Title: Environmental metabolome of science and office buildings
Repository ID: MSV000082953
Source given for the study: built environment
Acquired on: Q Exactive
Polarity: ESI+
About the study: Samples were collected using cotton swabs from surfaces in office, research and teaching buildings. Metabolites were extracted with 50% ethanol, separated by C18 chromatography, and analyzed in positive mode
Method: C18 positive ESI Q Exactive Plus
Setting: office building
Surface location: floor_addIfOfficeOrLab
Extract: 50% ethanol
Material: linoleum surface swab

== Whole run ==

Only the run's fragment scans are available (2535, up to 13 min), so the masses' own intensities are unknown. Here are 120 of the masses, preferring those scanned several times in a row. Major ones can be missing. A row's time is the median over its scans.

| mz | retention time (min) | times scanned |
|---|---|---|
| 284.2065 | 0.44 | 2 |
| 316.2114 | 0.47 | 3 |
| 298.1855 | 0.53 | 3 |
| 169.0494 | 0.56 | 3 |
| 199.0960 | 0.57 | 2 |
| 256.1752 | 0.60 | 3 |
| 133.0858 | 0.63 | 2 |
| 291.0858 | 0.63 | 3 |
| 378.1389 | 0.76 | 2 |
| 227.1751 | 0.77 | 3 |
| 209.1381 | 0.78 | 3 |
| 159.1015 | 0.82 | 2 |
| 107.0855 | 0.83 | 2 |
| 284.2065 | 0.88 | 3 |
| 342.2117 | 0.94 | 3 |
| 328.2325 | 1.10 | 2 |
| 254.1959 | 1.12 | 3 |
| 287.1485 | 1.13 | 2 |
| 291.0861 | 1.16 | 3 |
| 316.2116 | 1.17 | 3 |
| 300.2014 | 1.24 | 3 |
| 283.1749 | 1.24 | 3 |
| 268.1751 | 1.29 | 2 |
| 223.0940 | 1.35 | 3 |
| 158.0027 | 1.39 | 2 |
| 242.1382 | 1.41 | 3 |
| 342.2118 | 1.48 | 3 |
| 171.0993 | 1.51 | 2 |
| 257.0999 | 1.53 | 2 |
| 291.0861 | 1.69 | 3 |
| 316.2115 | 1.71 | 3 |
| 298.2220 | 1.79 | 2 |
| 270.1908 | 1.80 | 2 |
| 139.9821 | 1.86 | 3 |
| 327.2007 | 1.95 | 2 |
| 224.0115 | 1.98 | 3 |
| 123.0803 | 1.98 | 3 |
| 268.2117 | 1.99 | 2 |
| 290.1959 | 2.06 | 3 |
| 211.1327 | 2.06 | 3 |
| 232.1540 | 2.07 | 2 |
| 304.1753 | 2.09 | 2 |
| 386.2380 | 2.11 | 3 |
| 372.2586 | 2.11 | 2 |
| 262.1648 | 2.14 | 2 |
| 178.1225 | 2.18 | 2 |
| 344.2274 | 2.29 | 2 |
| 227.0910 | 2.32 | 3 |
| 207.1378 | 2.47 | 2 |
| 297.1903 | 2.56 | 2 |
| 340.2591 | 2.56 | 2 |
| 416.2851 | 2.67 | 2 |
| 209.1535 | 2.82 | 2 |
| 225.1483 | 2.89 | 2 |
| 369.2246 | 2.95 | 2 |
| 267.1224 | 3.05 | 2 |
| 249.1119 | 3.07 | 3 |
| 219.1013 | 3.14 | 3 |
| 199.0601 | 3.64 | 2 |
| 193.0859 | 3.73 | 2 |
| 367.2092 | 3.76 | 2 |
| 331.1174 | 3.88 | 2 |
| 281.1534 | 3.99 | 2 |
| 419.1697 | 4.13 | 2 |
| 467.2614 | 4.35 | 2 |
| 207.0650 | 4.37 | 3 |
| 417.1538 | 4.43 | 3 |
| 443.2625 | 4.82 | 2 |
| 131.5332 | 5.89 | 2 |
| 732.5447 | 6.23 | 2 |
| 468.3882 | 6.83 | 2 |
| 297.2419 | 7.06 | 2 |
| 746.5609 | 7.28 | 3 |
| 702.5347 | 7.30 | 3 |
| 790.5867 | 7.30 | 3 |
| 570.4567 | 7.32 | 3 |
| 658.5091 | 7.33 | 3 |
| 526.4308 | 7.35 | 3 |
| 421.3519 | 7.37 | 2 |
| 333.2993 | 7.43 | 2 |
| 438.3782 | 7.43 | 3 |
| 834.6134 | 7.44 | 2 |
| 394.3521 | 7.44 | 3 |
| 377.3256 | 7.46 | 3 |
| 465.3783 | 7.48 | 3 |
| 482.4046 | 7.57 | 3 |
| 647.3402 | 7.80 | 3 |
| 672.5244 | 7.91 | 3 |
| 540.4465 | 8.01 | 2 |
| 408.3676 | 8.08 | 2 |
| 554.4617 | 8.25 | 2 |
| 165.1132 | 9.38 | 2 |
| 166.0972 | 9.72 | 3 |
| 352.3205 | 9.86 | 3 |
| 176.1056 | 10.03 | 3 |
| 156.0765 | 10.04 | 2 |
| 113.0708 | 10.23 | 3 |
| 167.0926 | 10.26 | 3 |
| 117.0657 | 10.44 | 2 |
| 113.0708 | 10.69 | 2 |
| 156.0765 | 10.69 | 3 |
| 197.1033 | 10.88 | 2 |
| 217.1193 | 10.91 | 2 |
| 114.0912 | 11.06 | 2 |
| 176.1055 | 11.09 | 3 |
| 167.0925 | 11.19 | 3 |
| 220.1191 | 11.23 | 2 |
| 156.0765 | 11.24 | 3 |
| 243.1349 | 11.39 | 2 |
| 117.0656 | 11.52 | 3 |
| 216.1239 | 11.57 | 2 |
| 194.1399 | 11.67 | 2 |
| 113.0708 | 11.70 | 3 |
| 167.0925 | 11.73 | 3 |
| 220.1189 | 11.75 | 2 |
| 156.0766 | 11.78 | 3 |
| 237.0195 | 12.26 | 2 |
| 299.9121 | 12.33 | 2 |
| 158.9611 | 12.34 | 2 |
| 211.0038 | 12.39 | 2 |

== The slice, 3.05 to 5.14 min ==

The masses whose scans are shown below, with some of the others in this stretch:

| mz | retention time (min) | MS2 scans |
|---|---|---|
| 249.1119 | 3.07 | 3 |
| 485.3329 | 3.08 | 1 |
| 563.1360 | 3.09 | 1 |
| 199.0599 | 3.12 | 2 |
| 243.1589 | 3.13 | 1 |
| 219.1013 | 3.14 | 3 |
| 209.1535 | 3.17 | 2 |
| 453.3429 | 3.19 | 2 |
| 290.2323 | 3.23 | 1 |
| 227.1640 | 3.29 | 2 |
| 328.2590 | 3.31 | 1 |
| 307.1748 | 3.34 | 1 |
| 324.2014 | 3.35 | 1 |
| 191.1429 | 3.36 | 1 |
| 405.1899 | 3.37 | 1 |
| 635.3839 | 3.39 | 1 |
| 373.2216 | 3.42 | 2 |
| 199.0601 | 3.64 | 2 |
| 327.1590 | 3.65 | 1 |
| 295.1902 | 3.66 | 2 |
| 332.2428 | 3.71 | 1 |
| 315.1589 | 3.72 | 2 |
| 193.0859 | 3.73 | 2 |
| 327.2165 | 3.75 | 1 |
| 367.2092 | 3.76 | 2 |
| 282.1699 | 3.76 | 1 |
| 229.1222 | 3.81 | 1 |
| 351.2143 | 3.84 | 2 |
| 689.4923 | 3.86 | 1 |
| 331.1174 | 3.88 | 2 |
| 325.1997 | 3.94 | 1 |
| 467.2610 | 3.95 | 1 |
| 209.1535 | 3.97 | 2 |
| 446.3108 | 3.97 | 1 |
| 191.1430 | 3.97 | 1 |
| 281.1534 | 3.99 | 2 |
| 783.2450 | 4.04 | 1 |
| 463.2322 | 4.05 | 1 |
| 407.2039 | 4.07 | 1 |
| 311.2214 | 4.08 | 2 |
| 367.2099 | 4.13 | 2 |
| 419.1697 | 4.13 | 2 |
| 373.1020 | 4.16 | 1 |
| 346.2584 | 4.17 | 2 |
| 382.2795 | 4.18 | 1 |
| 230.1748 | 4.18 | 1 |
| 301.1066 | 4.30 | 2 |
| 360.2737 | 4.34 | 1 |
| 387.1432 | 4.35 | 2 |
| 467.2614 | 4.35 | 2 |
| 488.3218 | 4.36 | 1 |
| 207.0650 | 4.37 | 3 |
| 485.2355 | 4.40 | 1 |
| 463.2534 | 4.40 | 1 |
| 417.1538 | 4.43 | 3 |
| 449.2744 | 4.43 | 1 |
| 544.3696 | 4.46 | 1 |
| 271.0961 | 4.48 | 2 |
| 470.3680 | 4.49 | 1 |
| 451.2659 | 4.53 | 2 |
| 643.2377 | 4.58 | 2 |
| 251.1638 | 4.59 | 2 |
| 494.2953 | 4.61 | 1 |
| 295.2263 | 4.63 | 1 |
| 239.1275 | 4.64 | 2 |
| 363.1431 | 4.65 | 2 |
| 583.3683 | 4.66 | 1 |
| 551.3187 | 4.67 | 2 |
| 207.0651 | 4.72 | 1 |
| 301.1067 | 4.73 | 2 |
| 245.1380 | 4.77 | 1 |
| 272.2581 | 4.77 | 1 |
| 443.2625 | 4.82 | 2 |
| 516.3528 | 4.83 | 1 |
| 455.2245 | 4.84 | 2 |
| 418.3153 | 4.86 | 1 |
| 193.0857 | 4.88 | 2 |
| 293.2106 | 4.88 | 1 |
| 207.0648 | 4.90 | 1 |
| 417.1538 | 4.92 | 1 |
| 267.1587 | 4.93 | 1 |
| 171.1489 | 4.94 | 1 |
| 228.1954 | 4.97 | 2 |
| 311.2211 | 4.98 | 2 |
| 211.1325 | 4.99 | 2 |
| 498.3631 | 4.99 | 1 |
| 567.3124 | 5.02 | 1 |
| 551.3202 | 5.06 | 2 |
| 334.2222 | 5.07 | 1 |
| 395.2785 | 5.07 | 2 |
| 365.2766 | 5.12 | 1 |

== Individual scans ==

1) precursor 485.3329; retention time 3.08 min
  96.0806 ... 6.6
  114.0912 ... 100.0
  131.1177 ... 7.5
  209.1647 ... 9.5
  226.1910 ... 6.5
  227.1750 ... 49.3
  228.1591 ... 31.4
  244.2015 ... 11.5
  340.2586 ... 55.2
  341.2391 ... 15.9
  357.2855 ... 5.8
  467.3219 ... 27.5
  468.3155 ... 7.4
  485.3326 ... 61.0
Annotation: Ion C24H45N4O6+, likely [M+H]+ of C24H44N4O6; structure open. Confidence 0.91. Likely class: Carboxylic acids and derivatives.
Peak assignments:
485.3326: C24H45N4O6+ precursor
467.3219: C24H43N4O5+ (H2O lost)
357.2855: C18H37N4O3+
341.2391: C13H33N4O6+
340.2586: C18H34N3O3+
244.2015: C12H26N3O2+
228.1591: C12H22NO3+
227.1750: C12H23N2O2+
226.1910: C12H24N3O+
209.1647: C12H21N2O+
131.1177: C6H15N2O+
114.0912: C6H12NO+
96.0806: C6H10N+

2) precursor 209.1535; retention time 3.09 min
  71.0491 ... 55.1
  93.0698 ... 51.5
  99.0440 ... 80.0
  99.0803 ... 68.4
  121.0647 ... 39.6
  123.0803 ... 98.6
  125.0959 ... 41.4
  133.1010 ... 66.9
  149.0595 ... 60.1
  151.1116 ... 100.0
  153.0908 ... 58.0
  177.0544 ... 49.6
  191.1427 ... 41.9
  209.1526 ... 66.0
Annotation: Ion C13H21O2+, likely [M+H]+ of C13H20O2; structure open. Confidence 0.77.
Possible structures for C13H20O2 [M+H]+ (probability):
CC(=O)C=CC12OC1(C)CCCC2(C)C, p=0.11
3,5,5-trimethyl-4-(3-oxobutyl)cyclohex-2-en-1-one, CC(=O)CCC1C(C)=CC(=O)CC1(C)C, p=0.09
something else, p=0.80
Peak assignments:
209.1526: C13H21O2+ precursor
191.1427: C13H19O+ (H2O lost)
153.0908: C9H13O2+ (C4H8 lost)
151.1116: C10H15O+ (C3H6O lost)
133.1010: C10H13+ (C3H8O2 lost)
125.0959: C8H13O+ (C5H8O lost)
123.0803: C8H11O+ (C5H10O lost)
121.0647: C8H9O+ (C5H12O lost)
99.0803: C6H11O+
99.0440: C5H7O2+
93.0698: C7H9+
71.0491: C4H7O+

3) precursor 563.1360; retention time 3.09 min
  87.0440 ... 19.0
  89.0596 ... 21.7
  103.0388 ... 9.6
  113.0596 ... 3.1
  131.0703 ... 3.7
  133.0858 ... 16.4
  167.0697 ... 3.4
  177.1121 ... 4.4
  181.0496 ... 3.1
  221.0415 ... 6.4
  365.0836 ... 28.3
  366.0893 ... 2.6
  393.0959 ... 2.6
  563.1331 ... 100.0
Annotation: Ion C24H28NaO14+, likely [M+Na]+ of C24H28O14; structure open. Confidence 0.97. Likely class: Tannins.
Possible structures for C24H28O14 [M+Na]+ (probability):
COc1cc(C(=O)OCC2OC(Oc3c(OC)cc(C(=O)O)cc3OC)C(O)C(O)C2O)cc(OC)c1O, p=0.50
COc1cc(C(=O)OCC2OC(OC(=O)c3cc(OC)c(O)c(OC)c3)C(O)C(O)C2O)cc(OC)c1O, p=0.11
something else, p=0.39
Peak assignments:
563.1331: C24H28NaO14+ precursor
393.0959: C22H17O7+
365.0836: C15H18NaO9+
221.0415: C9H10NaO5+
181.0496: C9H9O4+
177.1121: C8H17O4+
167.0697: C9H11O3+
133.0858: C6H13O3+
131.0703: C6H11O3+
113.0596: C6H9O2+
103.0388: C4H7O3+
89.0596: C4H9O2+
87.0440: C4H7O2+

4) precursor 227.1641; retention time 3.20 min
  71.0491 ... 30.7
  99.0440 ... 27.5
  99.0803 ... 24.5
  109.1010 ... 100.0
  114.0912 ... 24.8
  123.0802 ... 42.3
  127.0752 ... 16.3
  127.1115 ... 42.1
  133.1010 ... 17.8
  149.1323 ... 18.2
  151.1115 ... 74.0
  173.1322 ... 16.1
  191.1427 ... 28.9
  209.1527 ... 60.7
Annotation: Ion C13H23O3+, likely [M+H]+ of C13H22O3; structure open. Confidence 0.89.
Possible structures for C13H22O3 [M+H]+ (probability):
6,6-dimethyl-2,5,10-undecanetrione, CC(=O)CCCC(C)(C)C(=O)CCC(C)=O, p=0.17
something else, p=0.83
Peak assignments:
209.1527: C13H21O2+ (H2O lost)
191.1427: C13H19O+ (2 H2O lost)
173.1322: C13H17+ (3 H2O lost)
151.1115: C10H15O+ (C3H8O2 lost)
149.1323: C11H17+ (C2H6O3 lost)
133.1010: C10H13+
127.1115: C8H15O+
127.0752: C7H11O2+
123.0802: C8H11O+
109.1010: C8H13+
99.0803: C6H11O+
99.0440: C5H7O2+
71.0491: C4H7O+

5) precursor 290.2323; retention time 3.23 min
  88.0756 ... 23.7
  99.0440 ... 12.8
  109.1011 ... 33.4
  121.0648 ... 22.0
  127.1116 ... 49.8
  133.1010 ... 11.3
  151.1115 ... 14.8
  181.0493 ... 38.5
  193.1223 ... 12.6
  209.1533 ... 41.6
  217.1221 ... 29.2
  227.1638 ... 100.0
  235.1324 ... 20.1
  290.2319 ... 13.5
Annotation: Composition C15H32NO4+; not identified further. Confidence 0.96.
Peak assignments:
290.2319: C15H32NO4+ precursor
227.1638: C13H23O3+
209.1533: C13H21O2+
151.1115: C10H15O+
133.1010: C10H13+
127.1116: C8H15O+
121.0648: C8H9O+
109.1011: C8H13+
99.0440: C5H7O2+

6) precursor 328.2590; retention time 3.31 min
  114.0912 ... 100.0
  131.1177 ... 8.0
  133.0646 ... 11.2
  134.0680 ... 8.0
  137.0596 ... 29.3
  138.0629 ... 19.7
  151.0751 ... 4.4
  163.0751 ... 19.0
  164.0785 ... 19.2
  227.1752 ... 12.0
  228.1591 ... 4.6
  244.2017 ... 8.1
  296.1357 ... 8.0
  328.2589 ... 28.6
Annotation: Ion C17H34N3O3+, likely [M+H]+ of C17H33N3O3; structure open. Confidence 0.75.
Peak assignments:
328.2589: C17H34N3O3+ precursor
244.2017: C12H26N3O2+ (C5H8O lost)
228.1591: C12H22NO3+
227.1752: C12H23N2O2+
163.0751: C10H11O2+
151.0751: C9H11O2+
137.0596: C8H9O2+
133.0646: C9H9O+
131.1177: C6H15N2O+
114.0912: C6H12NO+

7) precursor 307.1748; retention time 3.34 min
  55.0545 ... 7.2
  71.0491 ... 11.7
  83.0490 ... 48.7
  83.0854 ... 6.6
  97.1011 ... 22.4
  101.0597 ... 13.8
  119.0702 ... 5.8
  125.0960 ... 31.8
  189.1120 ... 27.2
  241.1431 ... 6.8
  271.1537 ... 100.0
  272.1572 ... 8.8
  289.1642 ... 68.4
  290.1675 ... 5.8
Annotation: Ion C14H27O7+, likely [M+H]+ of C14H26O7; structure open. Confidence 0.99.
Possible structures for C14H26O7 [M+H]+ (probability):
O=C(O)CCCCCCCC(=O)OCC(CO)(CO)CO (in silico), p=0.12
something else, p=0.88
Peak assignments:
289.1642: C14H25O6+ (H2O lost)
271.1537: C14H23O5+ (2 H2O lost)
241.1431: C13H21O4+
189.1120: C9H17O4+
125.0960: C8H13O+
119.0702: C5H11O3+
101.0597: C5H9O2+
97.1011: C7H13+
83.0854: C6H11+
83.0490: C5H7O+
71.0491: C4H7O+
55.0545: C4H7+

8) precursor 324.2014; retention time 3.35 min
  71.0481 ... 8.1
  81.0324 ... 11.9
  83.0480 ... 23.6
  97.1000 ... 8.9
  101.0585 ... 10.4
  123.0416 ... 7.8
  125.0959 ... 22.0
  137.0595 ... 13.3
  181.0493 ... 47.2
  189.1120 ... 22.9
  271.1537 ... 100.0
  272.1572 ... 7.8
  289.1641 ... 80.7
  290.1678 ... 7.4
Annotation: Appears at about the same time as scan 7, and the two masses fit one molecule, C14H26O7, as [M+H]+ there and [M+NH4]+ here. That would make the ion C14H30NO7+.
Peak assignments:
289.1641: C14H25O6+ (H2O + NH3 lost)
271.1537: C14H23O5+ (2 H2O + NH3 lost)
189.1120: C9H17O4+
137.0595: C8H9O2+
125.0959: C8H13O+
71.0481: C4H7O+

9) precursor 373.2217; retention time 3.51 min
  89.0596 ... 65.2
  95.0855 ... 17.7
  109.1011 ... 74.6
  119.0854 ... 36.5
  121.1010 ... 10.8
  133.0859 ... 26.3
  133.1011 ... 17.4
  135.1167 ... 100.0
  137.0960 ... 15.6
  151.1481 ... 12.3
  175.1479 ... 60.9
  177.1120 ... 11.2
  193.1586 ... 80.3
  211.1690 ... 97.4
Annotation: Ion C19H33O7+, likely [M+H]+ of C19H32O7; structure open. Confidence 0.96. Likely class: Fatty Acyls.
Possible structures for C19H32O7 [M+H]+ (probability):
CC1=CC(=O)CC(C)(C)C1CCC(C)OC1OC(CO)C(O)C(O)C1O, p=0.12
something else, p=0.88
Peak assignments:
211.1690: C13H23O2+
193.1586: C13H21O+
177.1120: C8H17O4+
175.1479: C13H19+
151.1481: C11H19+
137.0960: C9H13O+
135.1167: C10H15+
133.1011: C10H13+
133.0859: C6H13O3+
121.1010: C9H13+
119.0854: C9H11+
109.1011: C8H13+
95.0855: C7H11+
89.0596: C4H9O2+

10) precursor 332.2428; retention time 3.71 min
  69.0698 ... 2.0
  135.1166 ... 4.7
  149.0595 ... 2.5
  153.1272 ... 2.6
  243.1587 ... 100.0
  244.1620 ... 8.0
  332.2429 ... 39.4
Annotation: Ion C17H34NO5+, likely [M]+ of C17H34NO5; structure open. Confidence 0.74.
Possible structures for C17H34NO5 [M]+ (probability):
C[N+](C)(CCO)CCOC(=O)CCCCCCCCCC(=O)O (in silico), p=0.16
something else, p=0.84
Peak assignments:
332.2429: C17H34NO5+ precursor
243.1587: C13H23O4+ (C4H11NO lost)
135.1166: C10H15+

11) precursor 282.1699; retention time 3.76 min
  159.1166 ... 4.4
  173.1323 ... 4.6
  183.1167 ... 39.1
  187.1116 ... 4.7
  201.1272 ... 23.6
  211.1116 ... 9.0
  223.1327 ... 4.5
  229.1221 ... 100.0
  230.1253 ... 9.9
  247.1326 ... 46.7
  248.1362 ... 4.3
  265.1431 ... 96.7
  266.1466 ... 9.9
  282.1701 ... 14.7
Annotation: Ion C15H24NO4+, likely [M+NH4]+ of C15H20O4; structure open. Confidence 0.98. Likely class: Prenol lipids.
Peak assignments:
282.1701: C15H24NO4+ precursor
265.1431: C15H21O4+ (NH3 lost)
247.1326: C15H19O3+ (H2O + NH3 lost)
229.1221: C15H17O2+ (2 H2O + NH3 lost)
223.1327: C13H19O3+ (C2H5NO lost)
211.1116: C15H15O+
201.1272: C14H17O+
187.1116: C13H15O+
183.1167: C14H15+
173.1323: C13H17+
159.1166: C12H15+

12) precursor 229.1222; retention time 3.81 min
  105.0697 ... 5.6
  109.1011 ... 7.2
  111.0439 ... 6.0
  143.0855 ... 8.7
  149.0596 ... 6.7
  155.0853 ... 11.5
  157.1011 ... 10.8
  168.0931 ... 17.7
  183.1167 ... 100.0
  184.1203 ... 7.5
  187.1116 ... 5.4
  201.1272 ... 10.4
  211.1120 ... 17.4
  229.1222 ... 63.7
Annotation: Appears at about the same time as scan 11, and the two masses fit one molecule, C15H20O4, as [M+NH4]+ there and [M+H-2H2O]+ here. The ion is then C15H17O2+.
Peak assignments:
229.1222: C15H17O2+ precursor
211.1120: C15H15O+ (H2O lost)
201.1272: C14H17O+ (CO lost)
187.1116: C13H15O+ (C2H2O lost)
183.1167: C14H15+ (CH2O2 lost)
168.0931: C13H12+•
157.1011: C12H13+ (C3H4O2 lost)
155.0853: C12H11+ (C3H6O2 lost)
149.0596: C9H9O2+ (C6H8 lost)
143.0855: C11H11+ (C4H6O2 lost)
111.0439: C6H7O2+
109.1011: C8H13+
105.0697: C8H9+

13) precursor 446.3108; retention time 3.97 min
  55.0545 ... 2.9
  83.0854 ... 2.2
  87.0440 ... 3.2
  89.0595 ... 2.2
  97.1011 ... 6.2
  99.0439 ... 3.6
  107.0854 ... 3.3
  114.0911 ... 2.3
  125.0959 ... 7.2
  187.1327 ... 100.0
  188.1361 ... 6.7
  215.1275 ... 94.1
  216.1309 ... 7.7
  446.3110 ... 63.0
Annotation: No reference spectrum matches. Tentative formulas, best first: C23H44NO7+, score 0.68. Under C23H44NO7+: assigned product ions: 215.1275 C11H19O4+, 187.1327 C10H19O3+, 125.0959 C8H13O+, 97.1011 C7H13+.

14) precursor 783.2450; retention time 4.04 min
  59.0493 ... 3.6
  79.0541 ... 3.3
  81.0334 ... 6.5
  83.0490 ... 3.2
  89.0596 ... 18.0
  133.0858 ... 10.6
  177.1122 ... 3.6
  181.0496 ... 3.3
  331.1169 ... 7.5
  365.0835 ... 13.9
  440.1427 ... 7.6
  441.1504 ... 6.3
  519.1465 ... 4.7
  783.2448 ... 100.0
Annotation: Ion C37H44NaO17+, likely [M+Na]+ of C37H44O17; structure open. Confidence 0.92. Likely class: Lignan glycosides.
Possible structures for C37H44O17 [M+Na]+ (probability):
COc1cc(C(=O)OCC2OC(Oc3c(OC)cc(C4OCC5C(c6cc(OC)c(O)c(OC)c6)OCC45)cc3OC)C(O)C(O)C2O)cc(OC)c1O (in silico), p=0.18
something else, p=0.82
Peak assignments:
783.2448: C37H44NaO17+ precursor
519.1465: C23H28NaO12+
441.1504: C22H26NaO8+
440.1427: C22H25NaO8+•
365.0835: C15H18NaO9+
331.1169: C18H19O6+
181.0496: C9H9O4+
177.1122: C8H17O4+
133.0858: C6H13O3+
89.0596: C4H9O2+
83.0490: C5H7O+
81.0334: C5H5O+
79.0541: C6H7+
59.0493: C3H7O+

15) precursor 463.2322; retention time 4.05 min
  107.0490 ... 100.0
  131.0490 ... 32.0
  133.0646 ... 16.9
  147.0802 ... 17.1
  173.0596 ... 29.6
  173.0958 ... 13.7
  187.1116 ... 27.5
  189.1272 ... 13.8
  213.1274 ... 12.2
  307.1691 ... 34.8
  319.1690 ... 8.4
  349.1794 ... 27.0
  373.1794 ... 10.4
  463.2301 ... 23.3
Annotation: Ion C25H35O8+, likely [M+H]+ of C25H34O8; structure open. Confidence 0.96.
Possible structures for C25H34O8 [M+H]+ (probability):
OCC1OC(OC(CCCCc2ccc(O)cc2)CCc2ccc(O)cc2)C(O)C(O)C1O, p=0.10
something else, p=0.90
Peak assignments:
463.2301: C25H35O8+ precursor
373.1794: C25H25O3+
349.1794: C23H25O3+
319.1690: C22H23O2+
213.1274: C15H17O+
189.1272: C13H17O+
187.1116: C13H15O+
173.0958: C12H13O+
173.0596: C11H9O2+
147.0802: C10H11O+
133.0646: C9H9O+
131.0490: C9H7O+
107.0490: C7H7O+

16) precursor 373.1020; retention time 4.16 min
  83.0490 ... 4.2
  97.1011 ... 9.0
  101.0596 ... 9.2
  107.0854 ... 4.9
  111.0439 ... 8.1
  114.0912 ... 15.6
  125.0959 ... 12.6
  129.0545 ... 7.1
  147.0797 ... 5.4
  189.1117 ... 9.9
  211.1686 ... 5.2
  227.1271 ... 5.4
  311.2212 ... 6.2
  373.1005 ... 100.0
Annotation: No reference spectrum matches. Tentative formulas, best first: C18H17N2O7+, score 0.15. Low-mass fragments fit 129.0545 C6H9O3+, 125.0959 C8H13O+, 114.0912 C6H12NO+, 111.0439 C6H7O2+, 107.0854 C8H11+, 101.0596 C5H9O2+, 97.1011 C7H13+, 83.0490 C5H7O+.

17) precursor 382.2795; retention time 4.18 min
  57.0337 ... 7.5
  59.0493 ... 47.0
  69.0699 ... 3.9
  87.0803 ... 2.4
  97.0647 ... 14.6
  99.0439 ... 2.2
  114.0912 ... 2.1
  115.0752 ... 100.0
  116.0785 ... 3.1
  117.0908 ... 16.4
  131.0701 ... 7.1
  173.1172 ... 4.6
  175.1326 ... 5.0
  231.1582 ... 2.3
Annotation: Ion C18H40NO7+, likely [M+NH4]+ of C18H36O7; structure open. Confidence 0.96. Likely class: Organooxygen compounds.
Peak assignments:
175.1326: C9H19O3+
173.1172: C9H17O3+
131.0701: C6H11O3+
117.0908: C6H13O2+
115.0752: C6H11O2+
97.0647: C6H9O+
59.0493: C3H7O+
57.0337: C3H5O+

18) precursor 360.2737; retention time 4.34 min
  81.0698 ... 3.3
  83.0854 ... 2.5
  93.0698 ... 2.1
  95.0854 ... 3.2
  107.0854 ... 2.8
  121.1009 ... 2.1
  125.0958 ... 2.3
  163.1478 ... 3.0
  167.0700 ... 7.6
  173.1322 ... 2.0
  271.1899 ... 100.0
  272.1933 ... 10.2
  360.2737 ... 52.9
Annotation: Best ion formula, uncertain: C19H38NO5+. This spectrum alone may not be enough to confirm it. Confidence 0.59.
Peak assignments:
360.2737: C19H38NO5+ precursor
271.1899: C15H27O4+ (C4H11NO lost)
167.0700: C9H11O3+

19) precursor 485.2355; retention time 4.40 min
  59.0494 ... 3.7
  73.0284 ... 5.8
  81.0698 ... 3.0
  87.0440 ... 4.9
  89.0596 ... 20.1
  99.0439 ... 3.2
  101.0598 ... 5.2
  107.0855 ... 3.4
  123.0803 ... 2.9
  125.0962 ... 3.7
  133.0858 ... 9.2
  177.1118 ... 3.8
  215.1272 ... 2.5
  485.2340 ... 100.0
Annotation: Best ion formula, uncertain: C22H38NaO10+. This ion alone may not settle the call. Confidence 0.80.
Peak assignments:
485.2340: C22H38NaO10+ precursor
215.1272: C11H19O4+
177.1118: C8H17O4+
133.0858: C6H13O3+
125.0962: C8H13O+
123.0803: C8H11O+
107.0855: C8H11+
101.0598: C5H9O2+
99.0439: C5H7O2+
89.0596: C4H9O2+
87.0440: C4H7O2+
81.0698: C6H9+
73.0284: C3H5O2+
59.0494: C3H7O+

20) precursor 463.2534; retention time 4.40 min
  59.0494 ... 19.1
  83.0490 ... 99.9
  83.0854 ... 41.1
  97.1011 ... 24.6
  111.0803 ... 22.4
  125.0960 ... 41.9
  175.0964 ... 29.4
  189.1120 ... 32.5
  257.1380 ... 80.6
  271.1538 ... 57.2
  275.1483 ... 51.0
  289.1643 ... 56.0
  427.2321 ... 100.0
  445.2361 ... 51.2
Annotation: Best ion formula, uncertain: C22H39O10+. Confidence 0.81.
Peak assignments:
427.2321: C22H35O8+ (2 H2O lost)
289.1643: C14H25O6+
275.1483: C13H23O6+
271.1538: C14H23O5+
257.1380: C13H21O5+
189.1120: C9H17O4+
175.0964: C8H15O4+
125.0960: C8H13O+
111.0803: C7H11O+
97.1011: C7H13+
83.0854: C6H11+
83.0490: C5H7O+
59.0494: C3H7O+

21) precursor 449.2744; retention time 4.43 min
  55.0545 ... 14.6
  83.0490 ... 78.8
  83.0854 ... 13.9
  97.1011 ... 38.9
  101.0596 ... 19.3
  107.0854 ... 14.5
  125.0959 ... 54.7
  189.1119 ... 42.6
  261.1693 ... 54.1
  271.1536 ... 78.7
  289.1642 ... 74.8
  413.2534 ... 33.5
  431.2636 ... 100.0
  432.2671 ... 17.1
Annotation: Best ion formula, uncertain: C22H41O9+. Confidence 0.59.
Peak assignments:
431.2636: C22H39O8+ (H2O lost)
413.2534: C22H37O7+ (2 H2O lost)
289.1642: C14H25O6+
271.1536: C14H23O5+
261.1693: C13H25O5+
189.1119: C9H17O4+
125.0959: C8H13O+
107.0854: C8H11+
101.0596: C5H9O2+
97.1011: C7H13+
83.0854: C6H11+
83.0490: C5H7O+
55.0545: C4H7+

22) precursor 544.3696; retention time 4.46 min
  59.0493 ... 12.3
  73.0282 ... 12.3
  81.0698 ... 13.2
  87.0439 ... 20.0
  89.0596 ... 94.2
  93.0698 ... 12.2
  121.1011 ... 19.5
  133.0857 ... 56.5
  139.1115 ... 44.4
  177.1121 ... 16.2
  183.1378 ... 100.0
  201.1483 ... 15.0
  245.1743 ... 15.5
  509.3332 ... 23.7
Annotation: Ion C25H54NO11+, likely [M+NH4]+ of C25H50O11; structure open. Confidence 0.97.
Peak assignments:
245.1743: C13H25O4+
201.1483: C11H21O3+
183.1378: C11H19O2+
177.1121: C8H17O4+
139.1115: C9H15O+
133.0857: C6H13O3+
121.1011: C9H13+
93.0698: C7H9+
89.0596: C4H9O2+
87.0439: C4H7O2+
81.0698: C6H9+
73.0282: C3H5O2+
59.0493: C3H7O+

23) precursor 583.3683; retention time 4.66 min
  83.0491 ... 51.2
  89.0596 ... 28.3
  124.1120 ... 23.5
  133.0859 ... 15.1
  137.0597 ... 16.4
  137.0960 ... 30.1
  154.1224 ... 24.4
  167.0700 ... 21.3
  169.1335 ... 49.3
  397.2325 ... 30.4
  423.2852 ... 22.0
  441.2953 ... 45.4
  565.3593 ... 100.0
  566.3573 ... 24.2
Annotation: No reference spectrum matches. Tentative formulas, best first: C29H51N4O8+, score 0.50. Low-mass fragments fit 169.1335 C9H17N2O+, 154.1224 C9H16NO+, 137.0960 C9H13O+, 137.0597 C8H9O2+, 133.0859 C6H13O3+, 124.1120 C8H14N+, 89.0596 C4H9O2+, 83.0491 C5H7O+. Possible markers: 133.0859 (polyethylene glycol unit), 89.0596 (polyethylene glycol unit).

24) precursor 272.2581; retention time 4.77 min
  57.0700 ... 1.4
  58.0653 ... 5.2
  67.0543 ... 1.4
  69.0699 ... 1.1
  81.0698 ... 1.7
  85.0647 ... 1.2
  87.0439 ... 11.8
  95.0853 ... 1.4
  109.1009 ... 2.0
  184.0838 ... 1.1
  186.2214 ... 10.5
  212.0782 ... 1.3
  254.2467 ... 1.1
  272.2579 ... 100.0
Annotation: Composition C16H34NO2+; not identified further. Confidence 1.00.
Peak assignments:
272.2579: C16H34NO2+ precursor
254.2467: C16H32NO+ (H2O lost)
186.2214: C12H28N+ (C4H6O2 lost)
109.1009: C8H13+
95.0853: C7H11+
87.0439: C4H7O2+
85.0647: C5H9O+
81.0698: C6H9+
69.0699: C5H9+
67.0543: C5H7+
58.0653: C3H8N+
57.0700: C4H9+

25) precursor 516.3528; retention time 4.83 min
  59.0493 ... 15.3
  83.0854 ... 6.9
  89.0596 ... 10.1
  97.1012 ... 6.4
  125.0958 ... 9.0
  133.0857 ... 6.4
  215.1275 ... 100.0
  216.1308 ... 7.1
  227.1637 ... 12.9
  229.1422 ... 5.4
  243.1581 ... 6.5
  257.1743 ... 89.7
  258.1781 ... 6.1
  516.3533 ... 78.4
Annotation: Best ion formula, uncertain: C27H50NO8+. Confidence 0.77.
Peak assignments:
516.3533: C27H50NO8+ precursor
257.1743: C14H25O4+
243.1581: C13H23O4+
229.1422: C12H21O4+
227.1637: C13H23O3+
215.1275: C11H19O4+
125.0958: C8H13O+
97.1012: C7H13+
83.0854: C6H11+
59.0493: C3H7O+

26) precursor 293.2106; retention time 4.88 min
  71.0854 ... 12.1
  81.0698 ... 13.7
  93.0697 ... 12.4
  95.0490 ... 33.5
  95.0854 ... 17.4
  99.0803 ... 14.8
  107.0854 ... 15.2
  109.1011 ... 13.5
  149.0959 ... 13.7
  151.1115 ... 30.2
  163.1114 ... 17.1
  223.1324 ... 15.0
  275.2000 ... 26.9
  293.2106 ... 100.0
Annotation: Composition C18H29O3+; not identified further. Confidence 1.00. Likely class: Fatty Acyls.
Peak assignments:
293.2106: C18H29O3+ precursor
275.2000: C18H27O2+ (H2O lost)
223.1324: C13H19O3+ (C5H10 lost)
163.1114: C11H15O+
151.1115: C10H15O+
149.0959: C10H13O+
109.1011: C8H13+
107.0854: C8H11+
99.0803: C6H11O+
95.0854: C7H11+
95.0490: C6H7O+
93.0697: C7H9+
81.0698: C6H9+
71.0854: C5H11+

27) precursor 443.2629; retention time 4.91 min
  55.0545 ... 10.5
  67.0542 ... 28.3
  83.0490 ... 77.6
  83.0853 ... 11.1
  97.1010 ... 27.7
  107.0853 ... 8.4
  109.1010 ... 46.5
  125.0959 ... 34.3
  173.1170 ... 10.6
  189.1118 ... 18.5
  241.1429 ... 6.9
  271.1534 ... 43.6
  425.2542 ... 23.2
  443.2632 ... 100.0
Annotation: Best ion formula, uncertain: C23H39O8+. Confidence 0.77.
Peak assignments:
443.2632: C23H39O8+ precursor
425.2542: C23H37O7+ (H2O lost)
271.1534: C14H23O5+
241.1429: C13H21O4+
189.1118: C9H17O4+
173.1170: C9H17O3+
125.0959: C8H13O+
109.1010: C8H13+
107.0853: C8H11+
97.1010: C7H13+
83.0853: C6H11+
83.0490: C5H7O+
67.0542: C5H7+
55.0545: C4H7+

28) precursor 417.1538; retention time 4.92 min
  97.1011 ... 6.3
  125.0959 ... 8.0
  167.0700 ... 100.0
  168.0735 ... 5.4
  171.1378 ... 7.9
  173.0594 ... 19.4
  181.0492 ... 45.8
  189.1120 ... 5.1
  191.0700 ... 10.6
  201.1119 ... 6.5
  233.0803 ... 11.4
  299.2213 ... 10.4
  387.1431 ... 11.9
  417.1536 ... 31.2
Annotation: Composition C22H25O8+; not identified further. Confidence 0.98.
Peak assignments:
417.1536: C22H25O8+ precursor
387.1431: C21H23O7+ (CH2O lost)
233.0803: C13H13O4+
201.1119: C10H17O4+
191.0700: C11H11O3+
189.1120: C9H17O4+
181.0492: C9H9O4+
173.0594: C11H9O2+
171.1378: C10H19O2+
167.0700: C9H11O3+
125.0959: C8H13O+
97.1011: C7H13+

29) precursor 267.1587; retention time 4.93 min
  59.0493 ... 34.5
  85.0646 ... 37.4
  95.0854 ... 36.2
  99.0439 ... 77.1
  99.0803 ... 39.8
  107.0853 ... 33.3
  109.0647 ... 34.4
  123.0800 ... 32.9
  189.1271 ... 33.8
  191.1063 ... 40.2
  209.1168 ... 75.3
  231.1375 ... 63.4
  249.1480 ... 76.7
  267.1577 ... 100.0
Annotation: Composition C15H23O4+; not identified further. Confidence 1.00.
Peak assignments:
267.1577: C15H23O4+ precursor
249.1480: C15H21O3+ (H2O lost)
231.1375: C15H19O2+ (2 H2O lost)
209.1168: C12H17O3+ (C3H6O lost)
191.1063: C12H15O2+ (C3H8O2 lost)
189.1271: C13H17O+ (C2H6O3 lost)
123.0800: C8H11O+
109.0647: C7H9O+
107.0853: C8H11+
99.0803: C6H11O+
99.0439: C5H7O2+
95.0854: C7H11+
85.0646: C5H9O+
59.0493: C3H7O+

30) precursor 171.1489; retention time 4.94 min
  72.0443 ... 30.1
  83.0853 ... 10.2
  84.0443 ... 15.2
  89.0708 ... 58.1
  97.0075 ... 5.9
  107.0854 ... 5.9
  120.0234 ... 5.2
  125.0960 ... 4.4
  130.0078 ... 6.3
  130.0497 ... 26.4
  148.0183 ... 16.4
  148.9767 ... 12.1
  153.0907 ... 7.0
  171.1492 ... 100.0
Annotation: Ion C9H19N2O+, likely [M+H]+ of C9H18N2O; structure open. Confidence 0.90.
Possible structures for C9H18N2O [M+H]+ (probability):
3-Cyclohexyl-1,1-dimethylurea, CN(C)C(=O)NC1CCCCC1, p=0.14
something else, p=0.86
Peak assignments:
171.1492: C9H19N2O+ precursor
125.0960: C8H13O+ (CH6N2 lost)
107.0854: C8H11+
89.0708: C3H9N2O+ (C6H10 lost)
84.0443: C4H6NO+ (C5H13N lost)
83.0853: C6H11+ (C3H8N2O lost)
72.0443: C3H6NO+ (C6H13N lost)

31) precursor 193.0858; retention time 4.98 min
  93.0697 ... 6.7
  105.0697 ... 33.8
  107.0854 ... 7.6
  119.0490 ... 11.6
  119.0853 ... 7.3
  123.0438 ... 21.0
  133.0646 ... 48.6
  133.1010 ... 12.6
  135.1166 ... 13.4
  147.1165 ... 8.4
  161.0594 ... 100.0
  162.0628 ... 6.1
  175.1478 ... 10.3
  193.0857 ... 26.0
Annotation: Composition C11H13O3+; not identified further. Confidence 1.00.
Peak assignments:
193.0857: C11H13O3+ precursor
161.0594: C10H9O2+ (CH4O lost)
133.0646: C9H9O+ (C2H4O2 lost)
123.0438: C7H7O2+ (C4H6O lost)
119.0853: C9H11+ (C2H2O3 lost)
119.0490: C8H7O+ (C3H6O2 lost)
107.0854: C8H11+ (C3H2O3 lost)
105.0697: C8H9+ (C3H4O3 lost)
93.0697: C7H9+

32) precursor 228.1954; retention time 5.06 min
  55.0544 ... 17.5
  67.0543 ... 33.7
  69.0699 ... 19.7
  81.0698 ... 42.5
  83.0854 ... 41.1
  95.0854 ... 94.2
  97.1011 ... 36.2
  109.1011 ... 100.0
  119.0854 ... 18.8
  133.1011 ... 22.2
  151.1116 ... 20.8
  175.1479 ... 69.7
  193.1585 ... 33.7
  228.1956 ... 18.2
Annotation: Composition C13H26NO2+; not identified further. Confidence 1.00. Likely class: Fatty Acyls.
Peak assignments:
228.1956: C13H26NO2+ precursor
193.1585: C13H21O+ (H2O + NH3 lost)
175.1479: C13H19+ (2 H2O + NH3 lost)
151.1116: C10H15O+
133.1011: C10H13+
119.0854: C9H11+
109.1011: C8H13+
97.1011: C7H13+
95.0854: C7H11+
83.0854: C6H11+
81.0698: C6H9+
69.0699: C5H9+
67.0543: C5H7+
55.0544: C4H7+

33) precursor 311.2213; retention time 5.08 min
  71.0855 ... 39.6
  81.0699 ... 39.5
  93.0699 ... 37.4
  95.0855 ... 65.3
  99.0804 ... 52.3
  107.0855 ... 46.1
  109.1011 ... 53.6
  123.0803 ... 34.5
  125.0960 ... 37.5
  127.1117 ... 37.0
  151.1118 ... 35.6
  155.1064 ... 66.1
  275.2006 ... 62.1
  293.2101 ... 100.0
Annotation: Composition C18H31O4+; not identified further. Confidence 1.00.
Peak assignments:
293.2101: C18H29O3+ (H2O lost)
275.2006: C18H27O2+ (2 H2O lost)
155.1064: C9H15O2+
151.1118: C10H15O+
127.1117: C8H15O+
125.0960: C8H13O+
123.0803: C8H11O+
109.1011: C8H13+
107.0855: C8H11+
99.0804: C6H11O+
95.0855: C7H11+
93.0699: C7H9+
81.0699: C6H9+
71.0855: C5H11+

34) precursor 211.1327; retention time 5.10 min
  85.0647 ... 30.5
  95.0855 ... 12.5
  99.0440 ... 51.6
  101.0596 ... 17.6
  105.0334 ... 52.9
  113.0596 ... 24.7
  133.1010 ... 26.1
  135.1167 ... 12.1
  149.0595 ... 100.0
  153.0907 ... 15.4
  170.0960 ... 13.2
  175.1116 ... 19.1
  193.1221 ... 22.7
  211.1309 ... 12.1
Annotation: Composition C12H19O3+; not identified further. Confidence 1.00.
Peak assignments:
211.1309: C12H19O3+ precursor
193.1221: C12H17O2+ (H2O lost)
175.1116: C12H15O+ (2 H2O lost)
153.0907: C9H13O2+ (C3H6O lost)
149.0595: C9H9O2+
135.1167: C10H15+ (C2H4O3 lost)
133.1010: C10H13+ (C2H6O3 lost)
113.0596: C6H9O2+ (C6H10O lost)
105.0334: C7H5O+
101.0596: C5H9O2+
99.0440: C5H7O2+
95.0855: C7H11+
85.0647: C5H9O+

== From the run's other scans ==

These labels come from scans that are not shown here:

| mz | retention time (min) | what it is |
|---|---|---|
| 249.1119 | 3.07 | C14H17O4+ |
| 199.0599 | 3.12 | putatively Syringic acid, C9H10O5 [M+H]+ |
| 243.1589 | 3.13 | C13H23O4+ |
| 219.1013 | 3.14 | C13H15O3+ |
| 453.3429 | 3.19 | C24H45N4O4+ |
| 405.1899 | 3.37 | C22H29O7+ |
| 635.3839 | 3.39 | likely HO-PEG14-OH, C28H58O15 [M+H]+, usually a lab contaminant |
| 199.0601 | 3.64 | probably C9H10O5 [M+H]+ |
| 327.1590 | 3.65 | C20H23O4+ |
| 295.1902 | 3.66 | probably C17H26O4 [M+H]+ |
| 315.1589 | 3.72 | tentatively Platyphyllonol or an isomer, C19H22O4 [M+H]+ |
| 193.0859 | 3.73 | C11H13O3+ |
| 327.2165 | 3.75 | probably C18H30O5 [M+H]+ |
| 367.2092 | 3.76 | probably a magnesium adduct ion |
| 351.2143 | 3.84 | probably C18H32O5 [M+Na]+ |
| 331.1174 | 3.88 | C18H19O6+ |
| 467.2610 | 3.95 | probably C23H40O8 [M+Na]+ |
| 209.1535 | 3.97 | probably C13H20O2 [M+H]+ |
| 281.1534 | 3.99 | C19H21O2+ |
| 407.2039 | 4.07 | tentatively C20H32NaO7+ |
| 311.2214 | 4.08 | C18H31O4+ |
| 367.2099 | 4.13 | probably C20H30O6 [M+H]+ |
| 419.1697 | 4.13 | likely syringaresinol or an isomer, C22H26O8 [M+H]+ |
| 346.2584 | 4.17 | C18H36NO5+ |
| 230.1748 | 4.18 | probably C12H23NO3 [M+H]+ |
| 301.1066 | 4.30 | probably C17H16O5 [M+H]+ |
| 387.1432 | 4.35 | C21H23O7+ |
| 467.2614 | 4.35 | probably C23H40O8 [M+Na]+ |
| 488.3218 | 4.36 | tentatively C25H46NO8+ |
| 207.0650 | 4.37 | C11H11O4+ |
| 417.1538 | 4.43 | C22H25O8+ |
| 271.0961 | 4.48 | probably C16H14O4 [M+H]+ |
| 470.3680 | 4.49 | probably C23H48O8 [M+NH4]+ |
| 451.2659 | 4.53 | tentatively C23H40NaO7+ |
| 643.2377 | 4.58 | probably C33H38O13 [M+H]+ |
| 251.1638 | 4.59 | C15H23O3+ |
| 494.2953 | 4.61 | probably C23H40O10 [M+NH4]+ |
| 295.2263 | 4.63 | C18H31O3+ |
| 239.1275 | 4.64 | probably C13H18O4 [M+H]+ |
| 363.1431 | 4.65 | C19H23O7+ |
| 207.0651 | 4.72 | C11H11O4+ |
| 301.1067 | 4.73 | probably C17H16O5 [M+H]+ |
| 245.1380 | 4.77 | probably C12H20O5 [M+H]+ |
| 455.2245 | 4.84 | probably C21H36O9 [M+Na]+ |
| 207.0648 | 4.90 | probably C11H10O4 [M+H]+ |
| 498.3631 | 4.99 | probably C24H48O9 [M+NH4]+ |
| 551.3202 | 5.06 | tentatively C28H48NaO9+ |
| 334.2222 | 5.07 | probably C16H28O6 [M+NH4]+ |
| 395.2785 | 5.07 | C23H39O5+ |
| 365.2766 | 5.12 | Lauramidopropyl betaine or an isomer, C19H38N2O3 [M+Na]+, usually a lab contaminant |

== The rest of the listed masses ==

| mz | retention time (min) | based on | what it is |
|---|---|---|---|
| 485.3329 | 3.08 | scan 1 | probably C24H44N4O6 [M+H]+ |
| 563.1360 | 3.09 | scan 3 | probably C24H28O14 [M+Na]+ |
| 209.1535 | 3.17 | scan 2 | probably C13H20O2 [M+H]+ |
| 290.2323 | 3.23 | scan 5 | C15H32NO4+ |
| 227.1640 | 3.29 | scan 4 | probably C13H22O3 [M+H]+ |
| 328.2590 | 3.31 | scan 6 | probably C17H33N3O3 [M+H]+ |
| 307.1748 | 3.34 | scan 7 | probably C14H26O7 [M+H]+ |
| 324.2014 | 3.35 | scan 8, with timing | probably [M+NH4]+ of the molecule that gives 307.1748 (C14H26O7) |
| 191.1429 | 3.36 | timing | probably [M+H-2H2O]+ of the molecule that gives 227.1640 (C13H22O3) |
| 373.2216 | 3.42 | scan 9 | probably C19H32O7 [M+H]+ |
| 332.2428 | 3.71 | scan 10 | probably C17H34NO5 [M]+ |
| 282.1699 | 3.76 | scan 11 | probably C15H20O4 [M+NH4]+ |
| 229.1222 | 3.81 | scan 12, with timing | probably [M+H-2H2O]+ of the molecule that gives 282.1699 (C15H20O4) |
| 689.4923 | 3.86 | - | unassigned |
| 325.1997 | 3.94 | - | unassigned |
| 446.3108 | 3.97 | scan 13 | unassigned |
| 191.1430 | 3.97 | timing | probably [M+H-H2O]+ of the molecule that gives 209.1535 (C13H20O2) |
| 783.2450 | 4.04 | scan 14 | probably C37H44O17 [M+Na]+ |
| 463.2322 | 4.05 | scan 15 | probably C25H34O8 [M+H]+ |
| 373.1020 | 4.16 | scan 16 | unassigned |
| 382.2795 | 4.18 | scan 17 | probably C18H36O7 [M+NH4]+ |
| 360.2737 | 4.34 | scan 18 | tentatively C19H38NO5+ |
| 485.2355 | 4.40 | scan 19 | tentatively C22H38NaO10+ |
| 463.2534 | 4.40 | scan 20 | tentatively C22H39O10+ |
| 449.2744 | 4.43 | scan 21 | tentatively C22H41O9+ |
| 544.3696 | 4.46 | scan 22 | probably C25H50O11 [M+NH4]+ |
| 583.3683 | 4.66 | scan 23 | unassigned |
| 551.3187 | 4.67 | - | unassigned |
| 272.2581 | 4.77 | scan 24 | C16H34NO2+ |
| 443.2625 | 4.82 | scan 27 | tentatively C23H39O8+ |
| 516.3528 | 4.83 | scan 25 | tentatively C27H50NO8+ |
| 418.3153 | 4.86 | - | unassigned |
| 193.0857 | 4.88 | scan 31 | C11H13O3+ |
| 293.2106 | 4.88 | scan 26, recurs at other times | C18H29O3+ (perhaps background, or a peak's tail) |
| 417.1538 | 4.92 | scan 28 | C22H25O8+ |
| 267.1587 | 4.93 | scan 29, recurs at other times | C15H23O4+ (perhaps background, or a peak's tail) |
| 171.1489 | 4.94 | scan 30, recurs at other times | probably C9H18N2O [M+H]+ (perhaps background, or a peak's tail) |
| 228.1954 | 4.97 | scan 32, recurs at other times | C13H26NO2+ (perhaps background, or a peak's tail) |
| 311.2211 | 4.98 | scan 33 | C18H31O4+ |
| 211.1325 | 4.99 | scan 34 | C12H19O3+ |
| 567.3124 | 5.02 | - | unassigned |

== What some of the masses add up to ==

- At 3.29 min, 2 masses probably come from one molecule, C13H22O3: 227.1640 [M+H]+ and 191.1429 [M+H-2H2O]+.
- At 3.34 min, 2 masses probably come from one molecule, C14H26O7: 307.1748 [M+H]+ and 324.2014 [M+NH4]+.
- At 3.76 min, 2 masses probably come from one molecule, C15H20O4: 282.1699 [M+NH4]+ and 229.1222 [M+H-2H2O]+.
- At 3.97 min, 2 masses probably come from one molecule, C13H20O2: 209.1535 [M+H]+ and 191.1430 [M+H-H2O]+.